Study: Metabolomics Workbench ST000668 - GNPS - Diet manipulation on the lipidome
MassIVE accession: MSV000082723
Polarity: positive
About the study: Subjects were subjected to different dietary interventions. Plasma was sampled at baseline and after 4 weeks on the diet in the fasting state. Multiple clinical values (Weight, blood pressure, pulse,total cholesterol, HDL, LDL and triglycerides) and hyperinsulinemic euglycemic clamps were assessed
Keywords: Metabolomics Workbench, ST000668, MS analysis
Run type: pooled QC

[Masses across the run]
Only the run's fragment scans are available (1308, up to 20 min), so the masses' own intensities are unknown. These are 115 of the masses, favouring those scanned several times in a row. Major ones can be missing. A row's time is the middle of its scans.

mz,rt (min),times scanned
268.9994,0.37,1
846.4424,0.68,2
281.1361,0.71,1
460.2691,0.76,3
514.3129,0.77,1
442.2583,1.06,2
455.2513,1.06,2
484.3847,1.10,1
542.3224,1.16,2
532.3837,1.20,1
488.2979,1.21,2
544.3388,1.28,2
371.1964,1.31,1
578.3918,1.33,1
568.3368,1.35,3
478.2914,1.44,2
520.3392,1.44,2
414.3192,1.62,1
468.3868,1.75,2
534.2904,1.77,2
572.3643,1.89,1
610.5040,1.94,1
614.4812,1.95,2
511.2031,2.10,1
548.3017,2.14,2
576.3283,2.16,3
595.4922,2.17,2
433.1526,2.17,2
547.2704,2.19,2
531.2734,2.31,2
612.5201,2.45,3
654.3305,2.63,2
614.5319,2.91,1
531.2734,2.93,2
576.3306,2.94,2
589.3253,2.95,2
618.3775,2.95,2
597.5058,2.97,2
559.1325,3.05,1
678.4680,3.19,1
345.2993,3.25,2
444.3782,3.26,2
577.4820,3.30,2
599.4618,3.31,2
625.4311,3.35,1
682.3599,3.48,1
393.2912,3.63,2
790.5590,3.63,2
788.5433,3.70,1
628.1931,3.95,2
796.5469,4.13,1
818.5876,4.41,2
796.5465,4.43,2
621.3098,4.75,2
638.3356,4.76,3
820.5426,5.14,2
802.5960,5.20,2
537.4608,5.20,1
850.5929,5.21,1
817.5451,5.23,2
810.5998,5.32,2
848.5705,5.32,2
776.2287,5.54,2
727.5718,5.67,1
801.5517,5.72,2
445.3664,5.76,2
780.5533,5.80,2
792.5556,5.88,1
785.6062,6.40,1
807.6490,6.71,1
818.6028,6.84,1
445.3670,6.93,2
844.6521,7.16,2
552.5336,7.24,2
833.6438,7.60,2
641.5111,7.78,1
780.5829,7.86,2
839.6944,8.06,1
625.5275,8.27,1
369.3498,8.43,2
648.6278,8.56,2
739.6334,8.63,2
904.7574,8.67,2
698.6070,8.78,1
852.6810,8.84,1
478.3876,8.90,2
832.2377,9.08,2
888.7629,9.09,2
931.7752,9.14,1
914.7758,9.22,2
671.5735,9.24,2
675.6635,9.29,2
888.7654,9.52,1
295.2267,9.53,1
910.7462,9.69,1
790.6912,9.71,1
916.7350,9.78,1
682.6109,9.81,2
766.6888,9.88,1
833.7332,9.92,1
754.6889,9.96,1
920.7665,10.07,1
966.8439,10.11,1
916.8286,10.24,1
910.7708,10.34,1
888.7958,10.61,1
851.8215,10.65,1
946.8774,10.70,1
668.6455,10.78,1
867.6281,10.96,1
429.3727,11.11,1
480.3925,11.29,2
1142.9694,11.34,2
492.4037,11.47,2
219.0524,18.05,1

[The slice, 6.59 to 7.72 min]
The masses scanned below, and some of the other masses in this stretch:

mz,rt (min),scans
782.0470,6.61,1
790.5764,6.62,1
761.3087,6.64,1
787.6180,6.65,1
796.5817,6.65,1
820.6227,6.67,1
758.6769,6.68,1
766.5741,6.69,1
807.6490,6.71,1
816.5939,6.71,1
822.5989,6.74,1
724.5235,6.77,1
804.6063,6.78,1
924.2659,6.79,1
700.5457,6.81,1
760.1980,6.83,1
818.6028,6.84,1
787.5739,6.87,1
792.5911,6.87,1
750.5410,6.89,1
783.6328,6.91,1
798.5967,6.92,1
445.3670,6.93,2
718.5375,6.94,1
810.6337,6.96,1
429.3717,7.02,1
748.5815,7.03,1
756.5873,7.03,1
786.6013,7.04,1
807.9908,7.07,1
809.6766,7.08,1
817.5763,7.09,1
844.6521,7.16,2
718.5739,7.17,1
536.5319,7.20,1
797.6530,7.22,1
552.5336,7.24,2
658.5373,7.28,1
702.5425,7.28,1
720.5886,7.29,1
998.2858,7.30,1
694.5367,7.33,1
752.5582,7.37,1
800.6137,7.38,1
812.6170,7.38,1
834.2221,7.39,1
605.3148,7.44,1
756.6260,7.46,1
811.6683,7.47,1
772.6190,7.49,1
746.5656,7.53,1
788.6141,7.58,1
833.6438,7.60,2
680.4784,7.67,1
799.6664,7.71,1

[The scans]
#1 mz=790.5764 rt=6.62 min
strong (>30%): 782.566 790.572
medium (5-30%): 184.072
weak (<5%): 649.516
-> ether phosphatidylcholine; PC O-38:7; C46H80NO7P; [M+H]+.
Peaks:
- 790.572 precursor
- 184.072 C5H15NO4P+

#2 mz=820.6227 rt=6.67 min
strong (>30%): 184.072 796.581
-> ether phosphatidylcholine; PC O-40:6; C48H86NO7P; [M+H]+. Sum composition; the individual chains are not resolved.
Peaks:
- 184.072 C5H15NO4P+

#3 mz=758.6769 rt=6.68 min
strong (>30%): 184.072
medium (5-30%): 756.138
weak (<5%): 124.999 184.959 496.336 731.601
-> Ranked ion formulas (unconfirmed): C45H93NO5P+ 0.29.

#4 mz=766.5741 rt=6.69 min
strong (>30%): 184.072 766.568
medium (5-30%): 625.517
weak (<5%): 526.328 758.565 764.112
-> [M+H]+ of PC O-36:5, C44H80NO7P (rule-based lipid annotation).
Peaks:
- 766.568 precursor
- 184.072 C5H15NO4P+

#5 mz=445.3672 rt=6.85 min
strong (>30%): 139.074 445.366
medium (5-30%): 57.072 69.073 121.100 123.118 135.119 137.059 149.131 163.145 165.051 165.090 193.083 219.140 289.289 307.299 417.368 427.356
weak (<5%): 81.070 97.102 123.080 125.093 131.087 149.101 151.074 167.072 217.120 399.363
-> Ion formula C29H49O3+; adduct and structure open.
Peaks:
- 445.366 precursor
- 427.356 C29H47O2+ (H2O lost)
- 399.363 C28H47O+ (CH2O2 lost)
- 307.299 C21H39O+
- 289.289 C21H37+
- 165.090 C10H13O2+
- 151.074 C9H11O2+
- 139.074 C8H11O2+
- 137.059 C8H9O2+
- 123.080 C8H11O+
- 121.100 C9H13+
- 81.070 C6H9+

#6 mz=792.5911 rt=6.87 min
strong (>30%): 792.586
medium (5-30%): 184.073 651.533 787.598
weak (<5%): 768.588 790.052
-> Level 3: PC O-38:6 | C46H82NO7P | [M+H]+.
Peaks:
- 792.586 precursor
- 184.073 C5H15NO4P+

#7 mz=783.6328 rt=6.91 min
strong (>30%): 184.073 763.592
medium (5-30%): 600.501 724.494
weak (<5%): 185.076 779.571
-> Level 3: SM 40:3;O2 | C45H87N2O6P | [M+H]+.
Peaks:
- 184.073 C5H15NO4P+

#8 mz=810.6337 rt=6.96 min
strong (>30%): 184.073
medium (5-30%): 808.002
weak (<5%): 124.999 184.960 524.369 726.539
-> Ion formula C47H89NO7P+; adduct and structure open. Likely class: Glycerophospholipids.
Peaks:
- 184.073 C5H15NO4P+
- 124.999 C2H6O4P+

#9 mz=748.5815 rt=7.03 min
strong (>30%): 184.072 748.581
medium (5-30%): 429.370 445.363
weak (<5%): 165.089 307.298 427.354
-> [M+H]+ of PC 33:0, C41H82NO8P (rule-based lipid annotation). Sum composition; the individual chains are not resolved.
Peaks:
- 748.581 precursor
- 307.298 C21H39O+
- 184.072 C5H15NO4P+

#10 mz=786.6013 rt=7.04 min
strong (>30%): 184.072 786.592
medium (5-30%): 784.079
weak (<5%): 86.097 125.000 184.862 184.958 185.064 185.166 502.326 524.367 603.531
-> Level 3: PC 36:2 | C44H84NO8P | [M+H]+.
Peaks:
- 786.592 precursor
- 524.367 C26H55NO7P+
- 184.072 C5H15NO4P+
- 125.000 C2H6O4P+

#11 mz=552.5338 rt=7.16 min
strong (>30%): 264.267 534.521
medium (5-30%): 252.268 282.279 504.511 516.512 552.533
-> Level 3: Cer 18:1;O2/17:0 | C35H69NO3 | [M+H]+.
Peaks:
- 552.533 precursor
- 534.521 C35H68NO2+ (H2O lost)
- 516.512 C35H66NO+ (2 H2O lost)
- 504.511 C34H66NO+ (CH4O2 lost)
- 282.279 C18H36NO+
- 264.267 C18H34N+
- 252.268 C17H34N+

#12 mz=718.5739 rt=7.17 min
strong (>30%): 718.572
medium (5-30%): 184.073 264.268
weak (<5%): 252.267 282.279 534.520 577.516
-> ether phosphatidylcholine; PC O-32:1; C40H80NO7P; [M+H]+.
Peaks:
- 718.572 precursor
- 282.279 C18H36NO+
- 264.268 C18H34N+
- 252.267 C17H34N+
- 184.073 C5H15NO4P+

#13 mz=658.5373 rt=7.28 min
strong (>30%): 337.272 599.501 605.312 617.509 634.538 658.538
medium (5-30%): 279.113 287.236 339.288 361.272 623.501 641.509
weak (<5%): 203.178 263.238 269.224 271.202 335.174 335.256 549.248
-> Ion formula C41H72NO5+; adduct and structure open. Likely class: Glycerolipids.
Peaks:
- 658.538 precursor
- 641.509 C41H69O5+ (NH3 lost)
- 623.501 C41H67O4+ (H2O + NH3 lost)
- 599.501 C39H67O4+ (C2H5NO lost)
- 361.272 C23H37O3+
- 339.288 C21H39O3+
- 337.272 C21H37O3+
- 287.236 C20H31O+
- 269.224 C20H29+
- 203.178 C15H23+

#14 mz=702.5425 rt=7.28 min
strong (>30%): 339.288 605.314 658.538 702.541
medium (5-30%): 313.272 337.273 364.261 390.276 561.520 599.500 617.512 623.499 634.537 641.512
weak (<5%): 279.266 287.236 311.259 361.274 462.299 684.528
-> Lipid PE O-34:2 (C39H76NO7P, [M+H]+); chains and positions are not fixed.
Peaks:
- 702.541 precursor
- 623.499 C34H72O7P+ (C5H5N lost)
- 599.500 C39H67O4+
- 561.520 C37H69O3+
- 462.299 C23H45NO6P+
- 390.276 C20H41NO4P+
- 364.261 C18H39NO4P+
- 361.274 C23H37O3+
- 339.288 C21H39O3+
- 337.273 C21H37O3+
- 313.272 C19H37O3+

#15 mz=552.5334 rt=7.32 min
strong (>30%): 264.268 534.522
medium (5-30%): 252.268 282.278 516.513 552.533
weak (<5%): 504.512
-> Lipid: Cer 18:1;O2/17:0 (C35H69NO3, [M+H]+).
Peaks:
- 552.533 precursor
- 534.522 C35H68NO2+ (H2O lost)
- 516.513 C35H66NO+ (2 H2O lost)
- 282.278 C18H36NO+
- 264.268 C18H34N+
- 252.268 C17H34N+

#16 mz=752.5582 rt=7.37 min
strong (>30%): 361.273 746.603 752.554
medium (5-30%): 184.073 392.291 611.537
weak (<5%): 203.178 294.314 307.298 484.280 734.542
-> Ion formula C43H79NO7P+; adduct and structure open. Likely class: Glycerophospholipids.
Peaks:
- 752.554 precursor
- 611.537 C41H71O3+
- 484.280 C25H43NO6P+
- 392.291 C20H43NO4P+
- 361.273 C23H37O3+
- 184.073 C5H15NO4P+

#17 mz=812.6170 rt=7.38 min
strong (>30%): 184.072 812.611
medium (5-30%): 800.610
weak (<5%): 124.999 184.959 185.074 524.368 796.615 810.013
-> Lipid: PC 38:3 (C46H86NO8P, [M+H]+).
Peaks:
- 812.611 precursor
- 184.072 C5H15NO4P+
- 124.999 C2H6O4P+

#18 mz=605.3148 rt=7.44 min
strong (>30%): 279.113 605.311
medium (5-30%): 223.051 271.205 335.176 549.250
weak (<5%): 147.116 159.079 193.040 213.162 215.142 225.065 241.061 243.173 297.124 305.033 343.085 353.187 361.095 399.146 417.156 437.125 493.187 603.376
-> Tentative: Bis (2,4-di-tert-butylphenyl) pentaerythritol diphosphite (C33H50O6P2, [M+H]+), CC(C)(C)c1ccc(OP2OCC3(CO2)COP(Oc2ccc(C(C)(C)C)cc2C(C)(C)C)OC3)c(C(C)(C)C)c1, or a close isomer.
Peaks:
- 605.311 precursor
- 335.176 C19H28O3P+
- 279.113 C15H20O3P+
- 271.205 C19H27O+
- 243.173 C17H23O+
- 223.051 C11H12O3P+
- 215.142 C15H19O+
- 213.162 C16H21+
- 159.079 C11H11O+

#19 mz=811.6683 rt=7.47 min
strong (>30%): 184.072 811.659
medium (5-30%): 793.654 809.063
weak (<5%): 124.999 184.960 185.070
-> sphingomyelin; SM 42:3;O2; C47H91N2O6P; [M+H]+. Only the total of carbons and double bonds is known.
Peaks:
- 811.659 precursor
- 793.654 C47H90N2O5P+ (H2O lost)
- 184.072 C5H15NO4P+
- 124.999 C2H6O4P+

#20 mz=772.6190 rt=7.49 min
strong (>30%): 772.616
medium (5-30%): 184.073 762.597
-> Level 3: PC O-36:2 | C44H86NO7P | [M+H]+.
Peaks:
- 772.616 precursor
- 184.073 C5H15NO4P+

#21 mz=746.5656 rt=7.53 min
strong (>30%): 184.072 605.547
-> Ion formula C41H81NO8P+; adduct and structure open. Likely class: Glycerophospholipids.
Peaks:
- 605.547 C39H73O4+
- 184.072 C5H15NO4P+

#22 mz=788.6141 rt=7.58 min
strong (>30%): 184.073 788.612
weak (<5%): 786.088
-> [M+H]+ of PC 36:1, C44H86NO8P (rule-based lipid annotation).
Peaks:
- 788.612 precursor
- 184.073 C5H15NO4P+

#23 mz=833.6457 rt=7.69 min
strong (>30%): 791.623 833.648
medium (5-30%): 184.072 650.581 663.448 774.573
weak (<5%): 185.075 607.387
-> Probably SM 42:3;O2, C47H91N2O6P, as [M+Na]+. This scan alone may not settle the call.
Peaks:
- 833.648 precursor
- 791.623 C46H89NaO6P+ (CH2N2 lost)
- 774.573 C44H82NNaO6P+ (C3H9N lost)
- 663.448 C35H65N2NaO6P+

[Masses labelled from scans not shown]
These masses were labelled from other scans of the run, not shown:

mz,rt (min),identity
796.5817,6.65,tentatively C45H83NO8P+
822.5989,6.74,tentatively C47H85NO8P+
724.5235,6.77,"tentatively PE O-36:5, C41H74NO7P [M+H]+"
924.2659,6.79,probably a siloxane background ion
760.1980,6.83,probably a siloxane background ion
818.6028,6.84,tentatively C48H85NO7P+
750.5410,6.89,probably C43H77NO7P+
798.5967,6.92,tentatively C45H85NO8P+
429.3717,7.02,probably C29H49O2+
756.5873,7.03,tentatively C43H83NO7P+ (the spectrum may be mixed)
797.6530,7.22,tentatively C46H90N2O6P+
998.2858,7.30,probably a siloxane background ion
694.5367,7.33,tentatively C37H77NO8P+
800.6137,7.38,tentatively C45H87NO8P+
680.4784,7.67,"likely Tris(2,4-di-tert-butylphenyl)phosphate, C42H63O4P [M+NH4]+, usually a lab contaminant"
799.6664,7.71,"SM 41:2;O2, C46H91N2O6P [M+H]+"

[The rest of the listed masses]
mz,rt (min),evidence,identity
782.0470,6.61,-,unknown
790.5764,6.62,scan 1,"PC O-38:7, C46H80NO7P [M+H]+"
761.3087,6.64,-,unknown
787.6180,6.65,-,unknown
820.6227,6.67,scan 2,"PC O-40:6, C48H86NO7P [M+H]+"
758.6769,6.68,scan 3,unknown
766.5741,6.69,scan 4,"PC O-36:5, C44H80NO7P [M+H]+"
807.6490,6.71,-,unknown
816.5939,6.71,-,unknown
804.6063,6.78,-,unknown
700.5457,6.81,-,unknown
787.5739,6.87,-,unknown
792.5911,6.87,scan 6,"PC O-38:6, C46H82NO7P [M+H]+"
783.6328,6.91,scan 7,"SM 40:3;O2, C45H87N2O6P [M+H]+"
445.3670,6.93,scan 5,C29H49O3+
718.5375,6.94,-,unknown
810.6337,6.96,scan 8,C47H89NO7P+
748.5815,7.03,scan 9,"PC 33:0, C41H82NO8P [M+H]+"
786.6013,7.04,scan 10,"PC 36:2, C44H84NO8P [M+H]+"
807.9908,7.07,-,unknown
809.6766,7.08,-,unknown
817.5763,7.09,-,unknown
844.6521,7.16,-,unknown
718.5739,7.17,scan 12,"PC O-32:1, C40H80NO7P [M+H]+"
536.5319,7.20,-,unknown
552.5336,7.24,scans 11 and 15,"Cer 18:1;O2/17:0, C35H69NO3 [M+H]+"
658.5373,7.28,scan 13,C41H72NO5+
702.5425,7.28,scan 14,"PE O-34:2, C39H76NO7P [M+H]+"
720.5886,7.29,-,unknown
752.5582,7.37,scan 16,C43H79NO7P+
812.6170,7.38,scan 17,"PC 38:3, C46H86NO8P [M+H]+"
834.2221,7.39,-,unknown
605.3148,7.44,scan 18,"tentatively Bis (2,4-di-tert-butylphenyl) pentaerythritol diphosphite or an isomer, C33H50O6P2 [M+H]+, usually a lab contaminant"
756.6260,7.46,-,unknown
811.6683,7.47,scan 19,"SM 42:3;O2, C47H91N2O6P [M+H]+"
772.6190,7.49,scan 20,"PC O-36:2, C44H86NO7P [M+H]+"
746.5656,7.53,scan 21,C41H81NO8P+
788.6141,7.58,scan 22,"PC 36:1, C44H86NO8P [M+H]+"
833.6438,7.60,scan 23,"likely SM 42:3;O2, C47H91N2O6P [M+Na]+"